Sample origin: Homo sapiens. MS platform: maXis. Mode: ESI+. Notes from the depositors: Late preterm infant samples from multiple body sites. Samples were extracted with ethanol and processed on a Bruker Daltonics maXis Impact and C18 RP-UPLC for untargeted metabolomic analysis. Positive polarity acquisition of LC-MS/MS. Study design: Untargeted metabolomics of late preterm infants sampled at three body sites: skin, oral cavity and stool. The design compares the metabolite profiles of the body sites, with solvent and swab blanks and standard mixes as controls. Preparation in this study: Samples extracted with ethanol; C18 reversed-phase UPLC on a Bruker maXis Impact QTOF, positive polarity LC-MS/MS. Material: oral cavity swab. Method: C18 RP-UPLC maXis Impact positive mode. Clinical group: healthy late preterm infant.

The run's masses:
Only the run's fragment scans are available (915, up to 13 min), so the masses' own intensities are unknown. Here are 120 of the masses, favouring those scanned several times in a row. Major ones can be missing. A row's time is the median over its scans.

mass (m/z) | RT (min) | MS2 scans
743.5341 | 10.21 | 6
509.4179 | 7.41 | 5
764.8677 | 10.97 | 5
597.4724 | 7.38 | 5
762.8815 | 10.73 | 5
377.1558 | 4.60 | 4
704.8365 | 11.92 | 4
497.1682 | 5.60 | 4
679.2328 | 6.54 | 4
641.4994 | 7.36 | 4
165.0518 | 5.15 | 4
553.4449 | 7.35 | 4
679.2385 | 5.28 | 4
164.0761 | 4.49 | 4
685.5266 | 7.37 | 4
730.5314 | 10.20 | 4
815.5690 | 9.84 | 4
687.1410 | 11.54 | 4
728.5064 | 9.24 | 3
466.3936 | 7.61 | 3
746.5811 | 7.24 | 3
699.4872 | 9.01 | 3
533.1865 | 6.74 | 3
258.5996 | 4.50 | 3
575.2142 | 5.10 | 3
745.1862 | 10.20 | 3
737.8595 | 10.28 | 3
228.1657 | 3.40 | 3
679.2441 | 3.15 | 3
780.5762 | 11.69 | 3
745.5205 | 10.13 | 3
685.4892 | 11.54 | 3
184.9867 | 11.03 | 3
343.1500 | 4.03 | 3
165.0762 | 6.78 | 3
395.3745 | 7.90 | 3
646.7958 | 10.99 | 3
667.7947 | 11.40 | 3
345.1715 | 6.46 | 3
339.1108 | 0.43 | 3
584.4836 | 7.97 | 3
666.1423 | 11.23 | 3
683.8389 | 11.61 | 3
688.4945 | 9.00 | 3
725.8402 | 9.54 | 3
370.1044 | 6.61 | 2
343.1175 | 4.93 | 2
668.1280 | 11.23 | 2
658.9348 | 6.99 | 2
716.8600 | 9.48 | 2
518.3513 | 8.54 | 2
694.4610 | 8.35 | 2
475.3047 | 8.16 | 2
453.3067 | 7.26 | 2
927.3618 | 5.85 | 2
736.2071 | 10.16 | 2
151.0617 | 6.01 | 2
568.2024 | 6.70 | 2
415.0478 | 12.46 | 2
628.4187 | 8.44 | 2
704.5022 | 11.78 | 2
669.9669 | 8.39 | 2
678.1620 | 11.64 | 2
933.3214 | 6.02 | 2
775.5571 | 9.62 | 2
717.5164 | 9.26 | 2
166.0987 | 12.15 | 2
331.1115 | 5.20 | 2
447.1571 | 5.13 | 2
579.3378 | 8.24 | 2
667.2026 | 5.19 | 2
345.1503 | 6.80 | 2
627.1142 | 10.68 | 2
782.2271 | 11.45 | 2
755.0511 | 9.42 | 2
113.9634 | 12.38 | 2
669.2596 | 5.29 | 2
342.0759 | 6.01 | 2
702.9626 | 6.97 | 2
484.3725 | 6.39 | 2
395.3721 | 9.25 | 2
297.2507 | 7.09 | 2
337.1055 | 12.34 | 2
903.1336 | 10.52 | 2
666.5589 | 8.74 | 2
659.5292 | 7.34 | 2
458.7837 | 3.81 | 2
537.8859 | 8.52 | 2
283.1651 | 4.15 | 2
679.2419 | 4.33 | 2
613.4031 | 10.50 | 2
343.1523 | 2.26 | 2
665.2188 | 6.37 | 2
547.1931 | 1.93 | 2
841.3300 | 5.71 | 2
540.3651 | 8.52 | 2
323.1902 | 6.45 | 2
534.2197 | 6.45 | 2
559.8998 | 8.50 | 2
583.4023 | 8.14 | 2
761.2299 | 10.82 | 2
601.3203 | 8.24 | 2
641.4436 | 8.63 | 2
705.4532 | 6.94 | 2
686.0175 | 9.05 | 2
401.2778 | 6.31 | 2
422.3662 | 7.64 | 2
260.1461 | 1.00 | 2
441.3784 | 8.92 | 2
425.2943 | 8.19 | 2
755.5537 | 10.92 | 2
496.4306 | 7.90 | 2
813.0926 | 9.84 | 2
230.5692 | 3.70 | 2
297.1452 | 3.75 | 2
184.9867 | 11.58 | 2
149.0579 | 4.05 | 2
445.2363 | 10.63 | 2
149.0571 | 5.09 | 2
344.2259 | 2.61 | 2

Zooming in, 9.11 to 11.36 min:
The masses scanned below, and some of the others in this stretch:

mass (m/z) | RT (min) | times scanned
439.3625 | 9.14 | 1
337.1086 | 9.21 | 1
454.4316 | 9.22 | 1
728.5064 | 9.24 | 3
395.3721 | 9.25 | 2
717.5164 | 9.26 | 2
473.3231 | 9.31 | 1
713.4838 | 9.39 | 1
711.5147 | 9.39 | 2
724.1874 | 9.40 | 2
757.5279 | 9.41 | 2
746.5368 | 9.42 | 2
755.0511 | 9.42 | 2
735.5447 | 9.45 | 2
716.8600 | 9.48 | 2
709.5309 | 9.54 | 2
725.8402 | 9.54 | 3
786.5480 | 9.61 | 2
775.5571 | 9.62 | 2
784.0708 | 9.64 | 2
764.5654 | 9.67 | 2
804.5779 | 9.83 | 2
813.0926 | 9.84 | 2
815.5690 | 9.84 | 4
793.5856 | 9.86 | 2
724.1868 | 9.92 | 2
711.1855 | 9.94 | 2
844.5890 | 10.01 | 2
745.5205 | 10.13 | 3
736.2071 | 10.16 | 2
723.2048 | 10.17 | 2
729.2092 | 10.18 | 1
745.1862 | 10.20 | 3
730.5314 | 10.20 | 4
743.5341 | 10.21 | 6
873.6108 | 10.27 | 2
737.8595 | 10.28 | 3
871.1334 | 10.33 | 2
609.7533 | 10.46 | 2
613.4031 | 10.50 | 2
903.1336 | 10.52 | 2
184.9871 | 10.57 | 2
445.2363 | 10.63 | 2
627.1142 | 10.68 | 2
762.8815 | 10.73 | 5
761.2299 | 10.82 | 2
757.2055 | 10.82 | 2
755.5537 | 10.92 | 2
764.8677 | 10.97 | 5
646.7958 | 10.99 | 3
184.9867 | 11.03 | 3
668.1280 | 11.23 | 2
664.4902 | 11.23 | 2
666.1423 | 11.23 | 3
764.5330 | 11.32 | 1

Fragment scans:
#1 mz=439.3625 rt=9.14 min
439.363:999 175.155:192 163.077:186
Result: Ion formula probably C30H47O2+. This scan alone may not settle the call.

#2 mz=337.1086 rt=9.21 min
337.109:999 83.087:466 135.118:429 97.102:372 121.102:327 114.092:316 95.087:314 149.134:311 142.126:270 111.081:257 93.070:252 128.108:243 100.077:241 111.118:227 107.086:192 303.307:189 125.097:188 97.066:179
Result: Fragments with one fitting formula: 135.118 C10H15+, 128.108 C7H14NO+, 121.102 C9H13+, 111.118 C8H15+, 107.086 C8H11+, 100.077 C5H10NO+, 97.102 C7H13+, 97.066 C6H9O+, 95.087 C7H11+, 93.070 C7H9+, 83.087 C6H11+.

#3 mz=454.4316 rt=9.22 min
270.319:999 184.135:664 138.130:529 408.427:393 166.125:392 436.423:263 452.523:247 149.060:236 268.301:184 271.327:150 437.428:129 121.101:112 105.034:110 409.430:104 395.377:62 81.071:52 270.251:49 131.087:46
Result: Ion formula probably C28H56NO3+. This scan alone may not settle the call. Much of the strong signal is not assigned to this ion.

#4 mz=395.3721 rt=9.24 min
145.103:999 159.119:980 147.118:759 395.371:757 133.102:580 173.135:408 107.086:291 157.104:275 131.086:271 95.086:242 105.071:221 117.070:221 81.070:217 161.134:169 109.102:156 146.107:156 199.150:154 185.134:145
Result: Fragments with one fitting formula: 109.102 C8H13+, 107.086 C8H11+, 81.070 C6H9+.

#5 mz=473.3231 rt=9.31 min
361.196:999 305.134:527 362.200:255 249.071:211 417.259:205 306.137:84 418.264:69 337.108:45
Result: C29H46O3P+; most likely C29H45O3P as [M+H]+. No structure assigned.

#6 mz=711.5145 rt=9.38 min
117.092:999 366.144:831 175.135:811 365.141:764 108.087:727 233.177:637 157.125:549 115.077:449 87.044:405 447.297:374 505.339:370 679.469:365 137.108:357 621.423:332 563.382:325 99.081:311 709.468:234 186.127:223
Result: Fragments with one fitting formula: 137.108 C8H13N2+, 117.092 C6H13O2+, 115.077 C6H11O2+, 87.044 C4H7O2+.

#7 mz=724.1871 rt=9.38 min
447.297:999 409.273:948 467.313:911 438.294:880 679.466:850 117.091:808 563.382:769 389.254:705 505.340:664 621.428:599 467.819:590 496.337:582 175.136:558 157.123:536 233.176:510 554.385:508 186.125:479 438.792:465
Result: Fragments with one fitting formula: 157.123 C9H17O2+.

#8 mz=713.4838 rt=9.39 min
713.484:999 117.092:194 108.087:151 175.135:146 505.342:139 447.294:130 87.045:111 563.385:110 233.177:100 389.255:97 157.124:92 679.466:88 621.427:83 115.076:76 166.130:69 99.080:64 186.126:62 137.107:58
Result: Fragments with one fitting formula: 117.092 C6H13O2+, 87.045 C4H7O2+.

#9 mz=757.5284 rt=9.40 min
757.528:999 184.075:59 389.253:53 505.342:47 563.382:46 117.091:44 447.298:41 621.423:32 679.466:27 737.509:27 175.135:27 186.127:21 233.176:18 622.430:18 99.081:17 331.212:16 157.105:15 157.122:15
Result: Ion formula probably C42H75N2NaO6P+. Another ion of the same compound would help confirm this.
Peak assignments: 757.528 = C42H75N2NaO6P+ precursor; 186.127 = C13H16N+; 184.075 = C12H10NO+; 157.122 = C9H17O2+; 117.091 = C6H13O2+; 99.081 = C6H11O+

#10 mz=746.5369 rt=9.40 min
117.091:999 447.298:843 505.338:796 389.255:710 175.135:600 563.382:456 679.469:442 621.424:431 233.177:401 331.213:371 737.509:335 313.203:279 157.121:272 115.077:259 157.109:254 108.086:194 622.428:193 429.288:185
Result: No confident match or formula.

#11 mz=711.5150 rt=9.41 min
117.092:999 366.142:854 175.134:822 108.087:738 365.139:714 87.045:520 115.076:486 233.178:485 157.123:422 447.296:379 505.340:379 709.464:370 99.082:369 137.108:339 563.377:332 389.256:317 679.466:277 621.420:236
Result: Fragments with one fitting formula: 137.108 C8H13N2+, 99.082 C6H11O+, 87.045 C4H7O2+.

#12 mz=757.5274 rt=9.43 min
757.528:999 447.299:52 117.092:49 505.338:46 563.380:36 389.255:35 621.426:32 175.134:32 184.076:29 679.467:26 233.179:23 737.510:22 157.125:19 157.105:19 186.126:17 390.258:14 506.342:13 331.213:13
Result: Ion formula probably C42H75N2NaO6P+. Another ion of the same compound would help confirm this.
Peak assignments: 757.528 = C42H75N2NaO6P+ precursor; 184.076 = C12H10NO+; 117.092 = C6H13O2+

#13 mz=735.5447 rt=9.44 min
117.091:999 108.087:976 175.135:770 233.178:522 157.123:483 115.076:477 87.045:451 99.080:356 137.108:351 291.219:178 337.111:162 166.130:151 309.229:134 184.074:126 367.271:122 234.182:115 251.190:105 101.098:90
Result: Ion formula probably C42H76N2O6P+. This scan alone may not settle the call.
Peak assignments: 157.123 = C9H17O2+; 117.091 = C6H13O2+; 115.076 = C6H11O2+; 99.080 = C6H11O+; 87.045 = C4H7O2+

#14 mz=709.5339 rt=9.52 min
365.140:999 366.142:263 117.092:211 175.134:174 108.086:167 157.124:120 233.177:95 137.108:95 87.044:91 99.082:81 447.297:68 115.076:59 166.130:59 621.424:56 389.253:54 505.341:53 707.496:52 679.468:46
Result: Fragments with one fitting formula: 137.108 C8H13N2+, 117.092 C6H13O2+, 99.082 C6H11O+, 87.044 C4H7O2+.

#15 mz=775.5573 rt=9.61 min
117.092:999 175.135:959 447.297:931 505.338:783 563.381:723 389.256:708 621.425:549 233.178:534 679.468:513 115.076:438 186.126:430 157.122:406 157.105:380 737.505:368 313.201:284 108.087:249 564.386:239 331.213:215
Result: No confident match or formula.

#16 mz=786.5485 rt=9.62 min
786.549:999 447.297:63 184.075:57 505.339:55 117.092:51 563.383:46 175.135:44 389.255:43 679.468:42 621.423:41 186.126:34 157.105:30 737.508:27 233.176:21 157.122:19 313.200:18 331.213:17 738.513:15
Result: Fragments with one fitting formula: 117.092 C6H13O2+.

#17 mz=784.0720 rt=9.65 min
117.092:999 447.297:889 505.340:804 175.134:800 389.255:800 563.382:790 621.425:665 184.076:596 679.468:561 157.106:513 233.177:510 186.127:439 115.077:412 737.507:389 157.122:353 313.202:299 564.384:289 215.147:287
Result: Fragments with one fitting formula: 115.077 C6H11O2+.

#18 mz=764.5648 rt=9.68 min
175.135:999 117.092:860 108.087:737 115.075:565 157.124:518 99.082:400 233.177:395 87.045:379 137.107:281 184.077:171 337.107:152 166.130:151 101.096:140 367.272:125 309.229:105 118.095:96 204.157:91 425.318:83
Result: Tentatively the lipid PC O-36:6 (C44H78NO7P, [M+H]+). This scan alone may not settle the call.
Peak assignments: 425.318 = C25H46O3P+; 204.157 = C10H22NO3+; 117.092 = C6H13O2+; 115.075 = C6H11O2+; 101.096 = C6H13O+; 99.082 = C6H11O+; 87.045 = C4H7O2+

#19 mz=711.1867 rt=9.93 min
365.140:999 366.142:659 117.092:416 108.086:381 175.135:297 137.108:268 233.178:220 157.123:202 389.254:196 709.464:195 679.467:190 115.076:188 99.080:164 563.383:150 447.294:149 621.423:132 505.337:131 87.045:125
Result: Fragments with one fitting formula: 157.123 C9H17O2+, 137.108 C8H13N2+, 87.045 C4H7O2+.

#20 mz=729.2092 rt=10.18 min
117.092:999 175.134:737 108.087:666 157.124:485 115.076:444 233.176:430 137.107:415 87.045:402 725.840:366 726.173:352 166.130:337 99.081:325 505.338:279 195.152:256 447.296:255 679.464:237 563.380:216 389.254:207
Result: Fragments with one fitting formula: 137.107 C8H13N2+, 87.045 C4H7O2+.

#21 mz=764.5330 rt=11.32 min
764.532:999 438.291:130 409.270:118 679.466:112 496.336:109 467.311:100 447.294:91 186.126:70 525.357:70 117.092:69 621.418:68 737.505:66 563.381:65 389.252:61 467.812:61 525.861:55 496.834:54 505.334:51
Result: Unknown.

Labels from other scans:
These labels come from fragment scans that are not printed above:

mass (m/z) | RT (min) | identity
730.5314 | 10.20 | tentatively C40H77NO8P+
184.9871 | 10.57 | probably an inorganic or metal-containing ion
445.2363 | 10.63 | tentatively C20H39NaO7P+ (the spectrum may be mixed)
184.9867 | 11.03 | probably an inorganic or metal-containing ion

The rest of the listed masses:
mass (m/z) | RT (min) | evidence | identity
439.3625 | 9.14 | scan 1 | tentatively C30H47O2+
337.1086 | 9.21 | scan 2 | unknown
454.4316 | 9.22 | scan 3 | tentatively C28H56NO3+ (the spectrum may be mixed)
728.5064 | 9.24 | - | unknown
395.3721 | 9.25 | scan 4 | unknown
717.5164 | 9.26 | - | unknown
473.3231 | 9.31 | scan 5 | probably C29H45O3P [M+H]+
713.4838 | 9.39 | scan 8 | unknown
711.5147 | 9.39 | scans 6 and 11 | unknown
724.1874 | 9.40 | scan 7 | unknown
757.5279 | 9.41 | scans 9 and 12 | tentatively C42H75N2NaO6P+
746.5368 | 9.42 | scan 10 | unknown
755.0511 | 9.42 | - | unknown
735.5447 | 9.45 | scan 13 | tentatively C42H76N2O6P+
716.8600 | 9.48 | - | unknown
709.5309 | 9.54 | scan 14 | unknown
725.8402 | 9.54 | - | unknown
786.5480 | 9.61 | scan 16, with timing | probably [M+Na]+ of the molecule that gives 764.5654 (tentatively PC O-36:6)
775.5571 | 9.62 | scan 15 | unknown
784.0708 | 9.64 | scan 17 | unknown
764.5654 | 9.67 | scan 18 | tentatively PC O-36:6, C44H78NO7P [M+H]+
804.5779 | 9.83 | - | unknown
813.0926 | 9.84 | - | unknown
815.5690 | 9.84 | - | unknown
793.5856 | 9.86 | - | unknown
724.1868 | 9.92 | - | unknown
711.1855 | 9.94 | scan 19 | unknown
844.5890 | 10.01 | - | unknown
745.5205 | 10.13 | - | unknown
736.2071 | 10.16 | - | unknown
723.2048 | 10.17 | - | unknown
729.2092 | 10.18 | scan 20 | unknown
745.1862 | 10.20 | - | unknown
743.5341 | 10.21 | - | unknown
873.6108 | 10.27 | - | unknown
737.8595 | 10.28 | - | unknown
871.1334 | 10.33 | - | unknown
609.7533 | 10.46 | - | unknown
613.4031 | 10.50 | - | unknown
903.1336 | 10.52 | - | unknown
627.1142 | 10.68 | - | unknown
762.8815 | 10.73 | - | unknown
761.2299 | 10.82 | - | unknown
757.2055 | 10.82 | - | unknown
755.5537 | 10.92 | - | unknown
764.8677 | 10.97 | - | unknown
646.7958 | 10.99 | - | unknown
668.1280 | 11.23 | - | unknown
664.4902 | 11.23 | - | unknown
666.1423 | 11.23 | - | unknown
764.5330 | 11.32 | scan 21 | unknown

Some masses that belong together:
- At 9.67 min, 2 masses probably come from one molecule, tentatively PC O-36:6 (C44H78NO7P): 764.5654 [M+H]+ and 786.5480 [M+Na]+.